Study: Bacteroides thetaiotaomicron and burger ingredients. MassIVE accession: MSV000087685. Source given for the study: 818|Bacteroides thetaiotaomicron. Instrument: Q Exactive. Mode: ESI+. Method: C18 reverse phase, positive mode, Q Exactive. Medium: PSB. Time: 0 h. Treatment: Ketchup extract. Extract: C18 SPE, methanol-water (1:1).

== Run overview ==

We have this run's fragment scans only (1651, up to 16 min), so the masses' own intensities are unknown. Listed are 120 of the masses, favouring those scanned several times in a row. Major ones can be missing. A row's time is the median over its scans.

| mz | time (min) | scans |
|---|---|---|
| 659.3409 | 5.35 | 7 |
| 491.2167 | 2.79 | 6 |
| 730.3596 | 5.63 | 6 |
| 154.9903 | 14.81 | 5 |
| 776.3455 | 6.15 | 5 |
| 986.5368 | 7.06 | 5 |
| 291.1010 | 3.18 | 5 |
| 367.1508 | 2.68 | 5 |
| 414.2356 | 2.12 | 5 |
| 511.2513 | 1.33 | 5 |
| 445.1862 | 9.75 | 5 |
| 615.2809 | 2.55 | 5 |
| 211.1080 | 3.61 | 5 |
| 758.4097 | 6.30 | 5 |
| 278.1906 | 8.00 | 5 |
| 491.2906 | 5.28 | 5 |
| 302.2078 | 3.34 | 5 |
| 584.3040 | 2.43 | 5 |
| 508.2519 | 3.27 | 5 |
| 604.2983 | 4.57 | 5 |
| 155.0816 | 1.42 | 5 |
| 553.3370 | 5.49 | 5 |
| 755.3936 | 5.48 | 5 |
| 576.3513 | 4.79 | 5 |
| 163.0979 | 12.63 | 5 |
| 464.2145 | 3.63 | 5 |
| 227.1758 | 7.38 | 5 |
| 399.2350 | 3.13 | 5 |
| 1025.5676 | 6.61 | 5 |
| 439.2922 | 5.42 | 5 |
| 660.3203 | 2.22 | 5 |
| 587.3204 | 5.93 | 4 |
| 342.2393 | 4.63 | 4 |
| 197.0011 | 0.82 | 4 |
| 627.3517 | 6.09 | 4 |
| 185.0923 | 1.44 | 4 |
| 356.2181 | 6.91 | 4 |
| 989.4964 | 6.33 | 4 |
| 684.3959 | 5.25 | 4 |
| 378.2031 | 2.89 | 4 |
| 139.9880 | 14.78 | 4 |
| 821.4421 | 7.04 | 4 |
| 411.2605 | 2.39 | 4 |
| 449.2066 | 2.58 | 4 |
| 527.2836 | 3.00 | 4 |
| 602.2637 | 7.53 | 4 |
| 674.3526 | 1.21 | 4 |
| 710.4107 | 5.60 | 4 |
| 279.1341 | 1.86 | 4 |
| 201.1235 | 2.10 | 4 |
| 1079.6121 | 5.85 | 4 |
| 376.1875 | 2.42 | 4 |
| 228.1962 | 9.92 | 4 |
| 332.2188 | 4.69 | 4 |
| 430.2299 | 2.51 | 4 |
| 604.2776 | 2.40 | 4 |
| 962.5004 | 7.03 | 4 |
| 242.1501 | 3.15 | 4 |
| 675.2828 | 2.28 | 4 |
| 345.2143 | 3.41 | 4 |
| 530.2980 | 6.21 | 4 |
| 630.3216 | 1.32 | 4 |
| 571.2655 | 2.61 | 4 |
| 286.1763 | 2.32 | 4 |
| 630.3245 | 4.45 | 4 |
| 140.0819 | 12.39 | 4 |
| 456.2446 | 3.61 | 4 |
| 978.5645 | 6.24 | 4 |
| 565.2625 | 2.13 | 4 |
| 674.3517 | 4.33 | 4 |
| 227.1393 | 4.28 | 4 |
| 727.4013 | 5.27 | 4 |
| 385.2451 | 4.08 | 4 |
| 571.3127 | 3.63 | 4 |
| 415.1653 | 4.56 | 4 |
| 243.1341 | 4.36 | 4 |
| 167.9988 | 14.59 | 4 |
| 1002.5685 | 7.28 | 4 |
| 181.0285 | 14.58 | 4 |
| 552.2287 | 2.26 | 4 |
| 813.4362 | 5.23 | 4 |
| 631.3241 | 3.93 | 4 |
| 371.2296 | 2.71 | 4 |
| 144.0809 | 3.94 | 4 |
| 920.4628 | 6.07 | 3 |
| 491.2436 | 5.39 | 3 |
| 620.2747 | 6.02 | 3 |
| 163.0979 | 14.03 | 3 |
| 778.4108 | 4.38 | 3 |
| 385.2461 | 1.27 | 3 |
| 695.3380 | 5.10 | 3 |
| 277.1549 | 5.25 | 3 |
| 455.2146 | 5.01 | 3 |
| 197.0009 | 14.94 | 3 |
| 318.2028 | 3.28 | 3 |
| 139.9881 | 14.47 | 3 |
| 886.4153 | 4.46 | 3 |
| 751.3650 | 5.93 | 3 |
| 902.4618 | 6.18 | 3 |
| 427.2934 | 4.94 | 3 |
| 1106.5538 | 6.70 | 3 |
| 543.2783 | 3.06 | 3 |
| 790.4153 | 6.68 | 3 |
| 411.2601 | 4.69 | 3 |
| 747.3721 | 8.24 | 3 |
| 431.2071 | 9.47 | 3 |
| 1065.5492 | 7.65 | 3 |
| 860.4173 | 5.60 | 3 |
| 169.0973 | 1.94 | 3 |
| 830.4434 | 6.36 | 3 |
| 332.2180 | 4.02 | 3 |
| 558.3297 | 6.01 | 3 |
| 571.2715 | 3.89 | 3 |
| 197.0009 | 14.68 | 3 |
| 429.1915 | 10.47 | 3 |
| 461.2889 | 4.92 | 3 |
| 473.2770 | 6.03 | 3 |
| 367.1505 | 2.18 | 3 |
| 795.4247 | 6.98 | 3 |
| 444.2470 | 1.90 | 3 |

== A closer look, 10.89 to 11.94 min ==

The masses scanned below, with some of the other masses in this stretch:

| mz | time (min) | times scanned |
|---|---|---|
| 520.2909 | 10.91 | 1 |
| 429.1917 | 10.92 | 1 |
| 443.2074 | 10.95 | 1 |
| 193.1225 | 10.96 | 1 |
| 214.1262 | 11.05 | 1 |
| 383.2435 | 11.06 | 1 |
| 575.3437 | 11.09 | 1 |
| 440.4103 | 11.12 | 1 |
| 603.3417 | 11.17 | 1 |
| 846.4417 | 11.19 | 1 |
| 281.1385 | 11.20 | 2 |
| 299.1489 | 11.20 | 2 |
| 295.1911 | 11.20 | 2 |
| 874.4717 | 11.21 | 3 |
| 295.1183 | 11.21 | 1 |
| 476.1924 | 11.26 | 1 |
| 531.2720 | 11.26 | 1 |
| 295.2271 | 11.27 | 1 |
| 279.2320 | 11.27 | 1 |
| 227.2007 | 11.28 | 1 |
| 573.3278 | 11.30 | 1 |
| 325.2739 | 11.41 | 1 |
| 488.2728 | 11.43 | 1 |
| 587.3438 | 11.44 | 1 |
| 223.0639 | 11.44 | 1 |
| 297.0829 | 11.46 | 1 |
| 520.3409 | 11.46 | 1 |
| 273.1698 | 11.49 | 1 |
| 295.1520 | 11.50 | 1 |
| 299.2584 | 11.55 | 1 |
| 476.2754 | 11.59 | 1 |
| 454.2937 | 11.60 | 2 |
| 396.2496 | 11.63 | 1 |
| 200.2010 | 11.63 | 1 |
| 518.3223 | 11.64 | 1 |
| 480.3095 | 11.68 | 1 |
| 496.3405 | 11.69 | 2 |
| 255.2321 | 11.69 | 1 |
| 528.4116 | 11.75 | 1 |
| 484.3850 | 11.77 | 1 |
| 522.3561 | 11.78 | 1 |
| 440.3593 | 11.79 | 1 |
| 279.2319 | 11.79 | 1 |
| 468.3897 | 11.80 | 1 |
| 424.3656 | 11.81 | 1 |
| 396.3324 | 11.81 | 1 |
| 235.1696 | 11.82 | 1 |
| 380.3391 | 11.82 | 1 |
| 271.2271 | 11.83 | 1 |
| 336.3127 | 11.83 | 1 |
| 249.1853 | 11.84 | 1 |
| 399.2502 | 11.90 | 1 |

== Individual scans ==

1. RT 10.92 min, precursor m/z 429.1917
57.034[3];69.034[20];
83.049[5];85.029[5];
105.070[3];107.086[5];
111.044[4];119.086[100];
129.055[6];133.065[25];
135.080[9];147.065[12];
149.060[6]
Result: Ion formula C24H29O7+; adduct and structure open.
Peak assignments: 69.034 = C4H5O+; 83.049 = C5H7O+; 85.029 = C4H5O2+; 107.086 = C8H11+; 111.044 = C6H7O2+; 119.086 = C9H11+; 129.055 = C6H9O3+; 133.065 = C9H9O+; 135.080 = C9H11O+; 147.065 = C6H11O4+; 149.060 = C9H9O2+

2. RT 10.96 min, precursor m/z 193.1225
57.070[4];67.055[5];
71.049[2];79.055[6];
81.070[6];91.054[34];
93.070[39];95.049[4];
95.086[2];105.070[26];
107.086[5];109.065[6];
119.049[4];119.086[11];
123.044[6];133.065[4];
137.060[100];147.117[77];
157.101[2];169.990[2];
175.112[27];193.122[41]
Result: Ion formula C12H17O2+; adduct and structure open.
Peak assignments: 57.070 = C4H9+; 67.055 = C5H7+; 79.055 = C6H7+; 81.070 = C6H9+; 91.054 = C7H7+; 93.070 = C7H9+; 95.049 = C6H7O+ (C6H10O lost); 105.070 = C8H9+ (C4H8O2 lost); 107.086 = C8H11+ (C4H6O2 lost); 109.065 = C7H9O+ (C5H8O lost); 119.049 = C8H7O+ (C4H10O lost); 119.086 = C9H11+ (C3H6O2 lost); 123.044 = C7H7O2+ (C5H10 lost); 133.065 = C9H9O+ (C3H8O lost); 137.060 = C8H9O2+ (C4H8 lost); 147.117 = C11H15+ (CH2O2 lost); 175.112 = C12H15O+ (H2O lost); 193.122 = precursor

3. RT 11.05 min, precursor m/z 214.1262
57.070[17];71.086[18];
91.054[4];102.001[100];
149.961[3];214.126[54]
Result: Ion formula C11H20NOS+; adduct and structure open.
Peak assignments: 57.070 = C4H9+; 71.086 = C5H11+; 91.054 = C7H7+; 102.001 = C3H4NOS+; 214.126 = precursor

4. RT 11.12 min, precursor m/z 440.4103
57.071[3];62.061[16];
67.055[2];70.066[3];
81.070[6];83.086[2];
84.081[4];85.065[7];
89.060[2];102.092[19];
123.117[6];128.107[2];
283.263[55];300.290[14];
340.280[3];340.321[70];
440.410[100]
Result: C27H54NO3+; most likely C27H53NO3 as [M+H]+. No structure assigned.
Peak assignments: 57.071 = C4H9+; 62.061 = C2H8NO+; 70.066 = C4H8N+; 81.070 = C6H9+; 84.081 = C5H10N+; 85.065 = C5H9O+; 102.092 = C5H12NO+; 123.117 = C9H15+; 283.263 = C18H35O2+; 300.290 = C18H38NO2+; 340.321 = C21H42NO2+; 440.410 = precursor
Possible structures for C27H53NO3 [M+H]+ (probability): CCCCCCCCCCCCCCCC(=O)OCCN1C(C)(C)CC(O)CC1(C)C (in silico): 0.20; other: 0.80

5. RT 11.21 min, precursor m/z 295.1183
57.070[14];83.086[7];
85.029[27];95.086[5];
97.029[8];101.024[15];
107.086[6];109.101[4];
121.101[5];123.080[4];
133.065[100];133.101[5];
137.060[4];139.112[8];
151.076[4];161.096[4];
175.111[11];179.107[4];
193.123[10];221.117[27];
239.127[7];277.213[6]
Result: Ion formula C15H19O6+; adduct and structure open.
Peak assignments: 57.070 = C4H9+; 83.086 = C6H11+; 85.029 = C4H5O2+; 95.086 = C7H11+; 97.029 = C5H5O2+; 101.024 = C4H5O3+; 107.086 = C8H11+; 109.101 = C8H13+; 121.101 = C9H13+; 133.065 = C9H9O+; 133.101 = C10H13+; 139.112 = C9H15O+; 161.096 = C11H13O+; 175.111 = C12H15O+; 179.107 = C11H15O2+; 193.123 = C12H17O2+; 221.117 = C13H17O3+ (C2H2O3 lost); 239.127 = C13H19O4+ (C2O2 lost)

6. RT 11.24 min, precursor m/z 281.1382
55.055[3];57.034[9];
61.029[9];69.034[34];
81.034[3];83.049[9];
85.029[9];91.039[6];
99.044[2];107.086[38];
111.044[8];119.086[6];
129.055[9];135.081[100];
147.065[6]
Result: Ion formula C15H21O5+; adduct and structure open.
Peak assignments: 57.034 = C3H5O+; 61.029 = C2H5O2+; 69.034 = C4H5O+; 83.049 = C5H7O+; 85.029 = C4H5O2+; 91.039 = C3H7O3+; 107.086 = C8H11+; 111.044 = C6H7O2+; 119.086 = C9H11+; 129.055 = C6H9O3+; 135.081 = C9H11O+; 147.065 = C6H11O4+
Possible structures for C15H22O6 [M+H-H2O]+ (probability): Cc1ccc(C2OC(CO)C(O)C(C(O)CO)O2)cc1C: 0.27; Cc1ccc(C2OCC(O)C(C(O)C(O)CO)O2)cc1C: 0.09; Cc1ccc(C2OCC(O)C(C(O)C(O)CO)O2)c(C)c1: 0.07; other: 0.57

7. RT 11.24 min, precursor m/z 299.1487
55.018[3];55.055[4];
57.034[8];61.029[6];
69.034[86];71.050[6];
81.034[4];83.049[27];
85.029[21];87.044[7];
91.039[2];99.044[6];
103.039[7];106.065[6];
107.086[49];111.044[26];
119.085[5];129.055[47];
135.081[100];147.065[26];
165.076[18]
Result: C15H23O6+; most likely C15H22O6 as [M+H]+. No structure assigned.
Peak assignments: 57.034 = C3H5O+; 61.029 = C2H5O2+; 69.034 = C4H5O+; 71.050 = C4H7O+; 83.049 = C5H7O+; 85.029 = C4H5O2+; 87.044 = C4H7O2+; 99.044 = C5H7O2+; 103.039 = C4H7O3+; 107.086 = C8H11+; 111.044 = C6H7O2+; 119.085 = C9H11+; 129.055 = C6H9O3+; 135.081 = C9H11O+; 147.065 = C6H11O4+; 165.076 = C6H13O5+
Possible structures for C15H22O6 [M+H]+ (probability): Cc1ccc(C2OCC(O)C(C(O)C(O)CO)O2)cc1C: 0.14; Cc1ccc(C2OC(CO)C(O)C(C(O)CO)O2)cc1C: 0.11; Cc1ccc(C2OCC(O)C(C(O)C(O)CO)O2)c(C)c1: 0.05; other: 0.70

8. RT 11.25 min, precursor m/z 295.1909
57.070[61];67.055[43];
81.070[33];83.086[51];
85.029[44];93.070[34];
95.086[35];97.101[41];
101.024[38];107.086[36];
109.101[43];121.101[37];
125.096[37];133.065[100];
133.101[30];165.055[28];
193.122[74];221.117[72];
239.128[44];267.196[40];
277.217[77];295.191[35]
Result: Ion formula C17H27O4+; adduct and structure open.
Peak assignments: 57.070 = C4H9+; 67.055 = C5H7+; 81.070 = C6H9+; 83.086 = C6H11+; 85.029 = C4H5O2+; 93.070 = C7H9+; 95.086 = C7H11+; 97.101 = C7H13+; 101.024 = C4H5O3+; 107.086 = C8H11+; 109.101 = C8H13+; 121.101 = C9H13+; 125.096 = C8H13O+; 133.065 = C9H9O+; 133.101 = C10H13+; 165.055 = C9H9O3+; 193.122 = C12H17O2+; 221.117 = C13H17O3+ (C4H10O lost); 239.128 = C13H19O4+ (C4H8 lost); 267.196 = C16H27O3+ (CO lost); 295.191 = precursor

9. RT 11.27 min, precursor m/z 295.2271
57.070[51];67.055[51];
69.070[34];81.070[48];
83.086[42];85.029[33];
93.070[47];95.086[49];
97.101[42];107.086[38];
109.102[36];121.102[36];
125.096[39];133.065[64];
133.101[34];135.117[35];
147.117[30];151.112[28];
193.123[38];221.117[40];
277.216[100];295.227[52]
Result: Ion formula C18H31O3+; adduct and structure open.
Peak assignments: 57.070 = C4H9+; 67.055 = C5H7+; 69.070 = C5H9+; 81.070 = C6H9+; 83.086 = C6H11+; 85.029 = C4H5O2+; 93.070 = C7H9+; 95.086 = C7H11+; 97.101 = C7H13+; 107.086 = C8H11+; 109.102 = C8H13+; 121.102 = C9H13+; 125.096 = C8H13O+; 133.065 = C9H9O+; 133.101 = C10H13+; 135.117 = C10H15+; 147.117 = C11H15+; 151.112 = C10H15O+; 193.123 = C12H17O2+; 277.216 = C18H29O2+ (H2O lost); 295.227 = precursor

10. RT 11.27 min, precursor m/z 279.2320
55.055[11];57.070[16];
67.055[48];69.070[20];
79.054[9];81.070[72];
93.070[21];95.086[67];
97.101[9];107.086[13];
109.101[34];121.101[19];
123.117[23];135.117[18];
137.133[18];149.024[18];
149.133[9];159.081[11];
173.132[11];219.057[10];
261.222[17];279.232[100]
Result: Ion formula C18H31O2+; adduct and structure open.
Peak assignments: 55.055 = C4H7+; 57.070 = C4H9+; 67.055 = C5H7+; 69.070 = C5H9+; 79.054 = C6H7+; 81.070 = C6H9+; 93.070 = C7H9+; 95.086 = C7H11+; 97.101 = C7H13+; 107.086 = C8H11+; 109.101 = C8H13+; 121.101 = C9H13+; 123.117 = C9H15+; 135.117 = C10H15+; 137.133 = C10H17+; 149.133 = C11H17+; 261.222 = C18H29O+ (H2O lost); 279.232 = precursor

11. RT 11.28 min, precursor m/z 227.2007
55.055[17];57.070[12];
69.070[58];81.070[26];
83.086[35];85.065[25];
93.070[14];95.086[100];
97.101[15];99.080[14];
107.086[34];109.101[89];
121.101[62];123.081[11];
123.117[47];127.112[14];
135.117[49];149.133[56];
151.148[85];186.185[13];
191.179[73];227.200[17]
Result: C14H27O2+; most likely C14H26O2 as [M+H]+. No structure assigned.
Peak assignments: 55.055 = C4H7+; 57.070 = C4H9+; 69.070 = C5H9+; 81.070 = C6H9+; 83.086 = C6H11+; 85.065 = C5H9O+; 93.070 = C7H9+; 95.086 = C7H11+; 97.101 = C7H13+; 99.080 = C6H11O+; 107.086 = C8H11+; 109.101 = C8H13+; 121.101 = C9H13+; 123.081 = C8H11O+; 123.117 = C9H15+; 127.112 = C8H15O+; 149.133 = C11H17+; 151.148 = C11H19+ (C3H8O2 lost); 191.179 = C14H23+ (2 H2O lost); 227.200 = precursor

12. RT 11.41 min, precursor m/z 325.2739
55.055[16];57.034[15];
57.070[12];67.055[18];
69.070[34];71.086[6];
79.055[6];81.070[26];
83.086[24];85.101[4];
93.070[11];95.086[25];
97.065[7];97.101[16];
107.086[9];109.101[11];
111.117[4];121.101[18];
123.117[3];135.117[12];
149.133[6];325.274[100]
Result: Ion formula C20H37O3+; adduct and structure open.
Peak assignments: 55.055 = C4H7+; 57.034 = C3H5O+; 57.070 = C4H9+; 67.055 = C5H7+; 69.070 = C5H9+; 71.086 = C5H11+; 79.055 = C6H7+; 81.070 = C6H9+; 83.086 = C6H11+; 85.101 = C6H13+; 93.070 = C7H9+; 95.086 = C7H11+; 97.065 = C6H9O+; 97.101 = C7H13+; 107.086 = C8H11+; 109.101 = C8H13+; 111.117 = C8H15+; 121.101 = C9H13+; 123.117 = C9H15+; 135.117 = C10H15+; 149.133 = C11H17+; 325.274 = precursor

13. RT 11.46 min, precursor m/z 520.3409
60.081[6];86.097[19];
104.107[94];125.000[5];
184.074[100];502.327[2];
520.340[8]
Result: LPC 18:2, C26H50NO7P, [M+H]+; lysophosphatidylcholine by its class-specific fragments.
Peak assignments: 60.081 = C3H10N+; 86.097 = C5H12N+; 104.107 = C5H14NO+; 125.000 = C2H6O4P+; 184.074 = C5H15NO4P+; 520.340 = precursor

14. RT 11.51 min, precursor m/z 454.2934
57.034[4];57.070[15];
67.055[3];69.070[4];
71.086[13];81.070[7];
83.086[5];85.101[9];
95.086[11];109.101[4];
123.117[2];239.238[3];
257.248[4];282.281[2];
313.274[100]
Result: LPE 16:0, C21H44NO7P, [M+H]+; lysophosphatidylethanolamine by its class-specific fragments.
Peak assignments: 57.070 = C4H9+; 71.086 = C5H11+; 81.070 = C6H9+; 83.086 = C6H11+; 85.101 = C6H13+; 95.086 = C7H11+; 109.101 = C8H13+; 313.274 = C19H37O3+

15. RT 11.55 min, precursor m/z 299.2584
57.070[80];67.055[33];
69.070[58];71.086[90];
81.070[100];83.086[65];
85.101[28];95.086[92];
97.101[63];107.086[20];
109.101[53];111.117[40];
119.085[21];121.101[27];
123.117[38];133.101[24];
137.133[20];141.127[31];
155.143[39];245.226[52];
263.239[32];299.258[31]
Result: C18H35O3+; most likely C18H34O3 as [M+H]+. No structure assigned. Class: Fatty Acyls.
Peak assignments: 57.070 = C4H9+; 67.055 = C5H7+; 69.070 = C5H9+; 71.086 = C5H11+; 81.070 = C6H9+; 83.086 = C6H11+; 85.101 = C6H13+; 95.086 = C7H11+; 97.101 = C7H13+; 107.086 = C8H11+; 109.101 = C8H13+; 111.117 = C8H15+; 119.085 = C9H11+; 121.101 = C9H13+; 123.117 = C9H15+; 133.101 = C10H13+; 137.133 = C10H17+; 141.127 = C9H17O+; 155.143 = C10H19O+; 245.226 = C18H29+ (3 H2O lost); 299.258 = precursor
Possible structures for C18H34O3 [M+H]+ (probability): 9-Oxooctadecanoic acid, CCCCCCCCCC(=O)CCCCCCCC(=O)O: 0.46; 10-Oxooctadecanoic acid, CCCCCCCCC(=O)CCCCCCCCC(=O)O: 0.05; FA 18:1+1O, CCCCCCCCC1OC1CCCCCCCC(=O)O: 0.04; other: 0.45

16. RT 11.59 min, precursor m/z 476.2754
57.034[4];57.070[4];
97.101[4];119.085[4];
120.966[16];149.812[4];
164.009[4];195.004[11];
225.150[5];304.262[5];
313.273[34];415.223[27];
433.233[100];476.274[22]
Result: Appears at about the same time as scan 14, and together they fit one molecule, C21H44NO7P, as [M+H]+ there and [M+Na]+ here. C21H44NO7P, seen as [M+Na]+: LPE 16:0.
Peak assignments: 164.009 = C2H8NNaO4P+; 195.004 = C3H9NaO6P+; 313.273 = C19H37O3+; 415.223 = C19H37NaO6P+ (C2H7NO lost); 433.233 = C19H39NaO7P+ (C2H5N lost); 476.274 = precursor

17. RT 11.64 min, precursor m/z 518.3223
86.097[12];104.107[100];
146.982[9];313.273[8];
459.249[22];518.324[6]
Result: Lipid LPC 16:0 (C24H50NO7P, [M+Na]+), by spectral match.
Peak assignments: 86.097 = C5H12N+; 104.107 = C5H14NO+; 146.982 = C2H5NaO4P+; 313.273 = C19H37O3+; 459.249 = C21H41NaO7P+ (C3H9N lost); 518.324 = precursor

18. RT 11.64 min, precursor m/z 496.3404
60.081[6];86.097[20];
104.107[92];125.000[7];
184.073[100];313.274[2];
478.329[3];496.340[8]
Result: Appears at about the same time as scan 17, and the two masses fit one molecule, C24H50NO7P, as [M+Na]+ there and [M+H]+ here. [M+H]+ of LPC 16:0, C24H50NO7P (rule-based lipid annotation). The spectrum gives chain length, not branching or attachment site.
Peak assignments: 60.081 = C3H10N+; 86.097 = C5H12N+; 104.107 = C5H14NO+; 125.000 = C2H6O4P+; 184.073 = C5H15NO4P+; 496.340 = precursor

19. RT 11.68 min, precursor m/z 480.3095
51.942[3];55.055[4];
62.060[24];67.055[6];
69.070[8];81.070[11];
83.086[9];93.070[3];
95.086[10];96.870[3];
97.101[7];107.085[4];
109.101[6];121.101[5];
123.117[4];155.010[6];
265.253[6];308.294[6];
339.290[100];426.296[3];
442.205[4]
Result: LPE 18:1, C23H46NO7P, [M+H]+; lysophosphatidylethanolamine by its class-specific fragments.
Peak assignments: 55.055 = C4H7+; 62.060 = C2H8NO+; 67.055 = C5H7+; 69.070 = C5H9+; 81.070 = C6H9+; 83.086 = C6H11+; 95.086 = C7H11+; 97.101 = C7H13+; 107.085 = C8H11+; 109.101 = C8H13+; 121.101 = C9H13+; 155.010 = C3H8O5P+; 265.253 = C18H33O+; 339.290 = C21H39O3+

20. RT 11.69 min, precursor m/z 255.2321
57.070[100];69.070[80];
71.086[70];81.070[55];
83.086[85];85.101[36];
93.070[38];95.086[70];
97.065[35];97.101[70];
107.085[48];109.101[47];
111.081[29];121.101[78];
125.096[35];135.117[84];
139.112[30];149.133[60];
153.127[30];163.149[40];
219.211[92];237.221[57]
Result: Ion formula C16H31O2+; adduct and structure open.
Peak assignments: 57.070 = C4H9+; 69.070 = C5H9+; 71.086 = C5H11+; 81.070 = C6H9+; 83.086 = C6H11+; 85.101 = C6H13+; 93.070 = C7H9+; 95.086 = C7H11+; 97.065 = C6H9O+; 97.101 = C7H13+; 107.085 = C8H11+; 109.101 = C8H13+; 111.081 = C7H11O+; 121.101 = C9H13+; 125.096 = C8H13O+; 135.117 = C10H15+; 139.112 = C9H15O+; 153.127 = C10H17O+; 219.211 = C16H27+ (2 H2O lost); 237.221 = C16H29O+ (H2O lost)

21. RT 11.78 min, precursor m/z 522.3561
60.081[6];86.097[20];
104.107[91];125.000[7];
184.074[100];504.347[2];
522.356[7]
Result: Lipid: LPC 18:1 (C26H52NO7P, [M+H]+). The chain is known only by its carbons and double bonds.
Peak assignments: 60.081 = C3H10N+; 86.097 = C5H12N+; 104.107 = C5H14NO+; 125.000 = C2H6O4P+; 184.074 = C5H15NO4P+; 522.356 = precursor

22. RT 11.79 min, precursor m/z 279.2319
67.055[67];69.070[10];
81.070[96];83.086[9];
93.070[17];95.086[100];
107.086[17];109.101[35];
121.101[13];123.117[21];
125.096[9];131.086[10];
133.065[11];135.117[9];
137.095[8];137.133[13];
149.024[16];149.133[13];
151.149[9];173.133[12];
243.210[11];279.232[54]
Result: Ion formula C18H31O2+; adduct and structure open.
Peak assignments: 67.055 = C5H7+; 69.070 = C5H9+; 81.070 = C6H9+; 83.086 = C6H11+; 93.070 = C7H9+; 95.086 = C7H11+; 107.086 = C8H11+; 109.101 = C8H13+; 121.101 = C9H13+; 123.117 = C9H15+; 125.096 = C8H13O+; 131.086 = C10H11+; 133.065 = C9H9O+; 135.117 = C10H15+; 137.133 = C10H17+; 149.133 = C11H17+; 151.149 = C11H19+; 243.210 = C18H27+ (2 H2O lost); 279.232 = precursor

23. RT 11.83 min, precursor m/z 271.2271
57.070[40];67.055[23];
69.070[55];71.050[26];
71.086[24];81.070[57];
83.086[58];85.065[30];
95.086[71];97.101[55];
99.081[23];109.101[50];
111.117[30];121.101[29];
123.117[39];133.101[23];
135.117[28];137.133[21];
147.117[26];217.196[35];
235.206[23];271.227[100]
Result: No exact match. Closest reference: FA 16:1 ([M+H]+ 255.2319), shifted by +15.9949 (+O). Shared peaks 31, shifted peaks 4. Likely C16H30O3, observed as [M+H]+. Likely change: an extra oxygen (hydroxylated or oxidized form). The formula is firmer than the structure.
Peak assignments: 57.070 = C4H9+; 67.055 = C5H7+; 69.070 = C5H9+; 71.050 = C4H7O+; 71.086 = C5H11+; 81.070 = C6H9+; 83.086 = C6H11+; 85.065 = C5H9O+; 95.086 = C7H11+; 97.101 = C7H13+; 99.081 = C6H11O+; 109.101 = C8H13+; 111.117 = C8H15+; 121.101 = C9H13+; 123.117 = C9H15+; 135.117 = C10H15+; 137.133 = C10H17+; 235.206 = C16H27O+ (2 H2O lost); 271.227 = precursor

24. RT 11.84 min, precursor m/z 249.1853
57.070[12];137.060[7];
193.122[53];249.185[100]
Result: Ion formula C16H25O2+; adduct and structure open.
Peak assignments: 57.070 = C4H9+; 137.060 = C8H9O2+; 193.122 = C12H17O2+ (C4H8 lost); 249.185 = precursor

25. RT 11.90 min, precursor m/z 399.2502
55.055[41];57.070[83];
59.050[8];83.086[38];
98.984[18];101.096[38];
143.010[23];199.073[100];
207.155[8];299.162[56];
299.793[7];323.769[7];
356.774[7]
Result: Ion formula C18H40O7P+; adduct and structure open.
Peak assignments: 55.055 = C4H7+; 57.070 = C4H9+; 59.050 = C3H7O+; 83.086 = C6H11+; 98.984 = H4O4P+; 101.096 = C6H13O+; 143.010 = C2H8O5P+; 199.073 = C6H16O5P+; 299.162 = C12H28O6P+

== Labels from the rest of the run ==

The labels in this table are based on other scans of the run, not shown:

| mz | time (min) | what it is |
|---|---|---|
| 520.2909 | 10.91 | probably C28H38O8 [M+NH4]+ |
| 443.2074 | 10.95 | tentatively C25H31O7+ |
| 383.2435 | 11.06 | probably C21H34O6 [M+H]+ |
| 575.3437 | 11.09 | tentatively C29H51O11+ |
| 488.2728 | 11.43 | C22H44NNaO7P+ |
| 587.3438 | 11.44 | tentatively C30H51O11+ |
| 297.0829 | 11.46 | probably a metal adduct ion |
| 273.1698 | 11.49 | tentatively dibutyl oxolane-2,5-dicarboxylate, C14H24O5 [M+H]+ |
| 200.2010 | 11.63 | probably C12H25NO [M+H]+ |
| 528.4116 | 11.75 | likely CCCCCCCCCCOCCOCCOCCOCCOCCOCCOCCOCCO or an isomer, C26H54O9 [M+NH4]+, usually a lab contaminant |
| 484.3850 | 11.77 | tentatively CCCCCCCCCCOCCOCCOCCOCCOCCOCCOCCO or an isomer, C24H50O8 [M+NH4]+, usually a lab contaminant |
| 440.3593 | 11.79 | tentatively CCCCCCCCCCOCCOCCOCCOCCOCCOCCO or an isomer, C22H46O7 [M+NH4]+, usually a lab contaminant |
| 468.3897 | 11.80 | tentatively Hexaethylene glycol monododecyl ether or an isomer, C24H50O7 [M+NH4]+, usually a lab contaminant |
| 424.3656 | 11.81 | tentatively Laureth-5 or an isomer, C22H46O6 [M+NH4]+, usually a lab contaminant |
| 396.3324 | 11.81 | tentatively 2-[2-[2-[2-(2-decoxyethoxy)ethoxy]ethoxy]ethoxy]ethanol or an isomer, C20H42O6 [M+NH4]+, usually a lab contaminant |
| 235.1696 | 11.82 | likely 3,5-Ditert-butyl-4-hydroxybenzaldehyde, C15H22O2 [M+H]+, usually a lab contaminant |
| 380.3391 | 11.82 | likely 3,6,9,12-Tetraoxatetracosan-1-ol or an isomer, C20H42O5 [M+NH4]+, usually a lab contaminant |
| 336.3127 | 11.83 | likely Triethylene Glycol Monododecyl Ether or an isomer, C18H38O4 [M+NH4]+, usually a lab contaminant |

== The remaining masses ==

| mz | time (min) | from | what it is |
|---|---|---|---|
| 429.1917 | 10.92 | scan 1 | C24H29O7+ |
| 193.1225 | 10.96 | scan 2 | C12H17O2+ |
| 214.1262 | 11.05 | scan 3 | C11H20NOS+ |
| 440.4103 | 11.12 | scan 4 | probably C27H53NO3 [M+H]+ |
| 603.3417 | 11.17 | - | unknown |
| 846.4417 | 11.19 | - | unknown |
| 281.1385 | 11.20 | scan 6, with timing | probably [M+H-H2O]+ of the molecule that gives 299.1489 (C15H22O6) |
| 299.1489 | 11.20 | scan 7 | probably C15H22O6 [M+H]+ |
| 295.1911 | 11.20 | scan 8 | C17H27O4+ |
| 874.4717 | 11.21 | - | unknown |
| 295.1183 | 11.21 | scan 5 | C15H19O6+ |
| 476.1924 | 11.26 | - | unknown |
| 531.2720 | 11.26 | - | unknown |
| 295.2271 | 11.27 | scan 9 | C18H31O3+ |
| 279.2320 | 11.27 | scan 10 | C18H31O2+ |
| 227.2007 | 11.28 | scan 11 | probably C14H26O2 [M+H]+ |
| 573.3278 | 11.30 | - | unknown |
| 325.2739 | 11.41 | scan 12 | C20H37O3+ |
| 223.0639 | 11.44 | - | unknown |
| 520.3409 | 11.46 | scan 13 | LPC 18:2, C26H50NO7P [M+H]+ |
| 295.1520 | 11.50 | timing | probably [M+Na]+ of the molecule that gives 273.1698 (tentatively dibutyl oxolane-2,5-dicarboxylate) |
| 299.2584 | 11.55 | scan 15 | probably C18H34O3 [M+H]+ |
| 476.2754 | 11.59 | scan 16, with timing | probably [M+Na]+ of the molecule that gives 454.2937 (LPE 16:0) |
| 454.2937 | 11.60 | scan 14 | LPE 16:0, C21H44NO7P [M+H]+ |
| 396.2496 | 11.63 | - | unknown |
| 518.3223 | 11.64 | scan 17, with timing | probably [M+Na]+ of the molecule that gives 496.3405 (LPC 16:0) |
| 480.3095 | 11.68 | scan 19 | LPE 18:1, C23H46NO7P [M+H]+ |
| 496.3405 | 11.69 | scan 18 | LPC 16:0, C24H50NO7P [M+H]+ |
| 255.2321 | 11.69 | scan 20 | C16H31O2+ |
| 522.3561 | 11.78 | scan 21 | LPC 18:1, C26H52NO7P [M+H]+ |
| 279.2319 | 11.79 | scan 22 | C18H31O2+ |
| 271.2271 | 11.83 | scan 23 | probably C16H30O3 [M+H]+ |
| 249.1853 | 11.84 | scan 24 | C16H25O2+ |
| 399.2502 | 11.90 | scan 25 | C18H40O7P+ |

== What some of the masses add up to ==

- At 11.20 min, 2 masses probably come from one molecule, C15H22O6: 299.1489 [M+H]+ and 281.1385 [M+H-H2O]+.
- At 11.49 min, 2 masses probably come from one molecule, tentatively dibutyl oxolane-2,5-dicarboxylate (C14H24O5): 273.1698 [M+H]+ and 295.1520 [M+Na]+.
- At 11.60 min, 2 masses probably come from one molecule, LPE 16:0 (C21H44NO7P): 454.2937 [M+H]+ and 476.2754 [M+Na]+.
- At 11.69 min, 2 masses probably come from one molecule, LPC 16:0 (C24H50NO7P): 496.3405 [M+H]+ and 518.3223 [M+Na]+.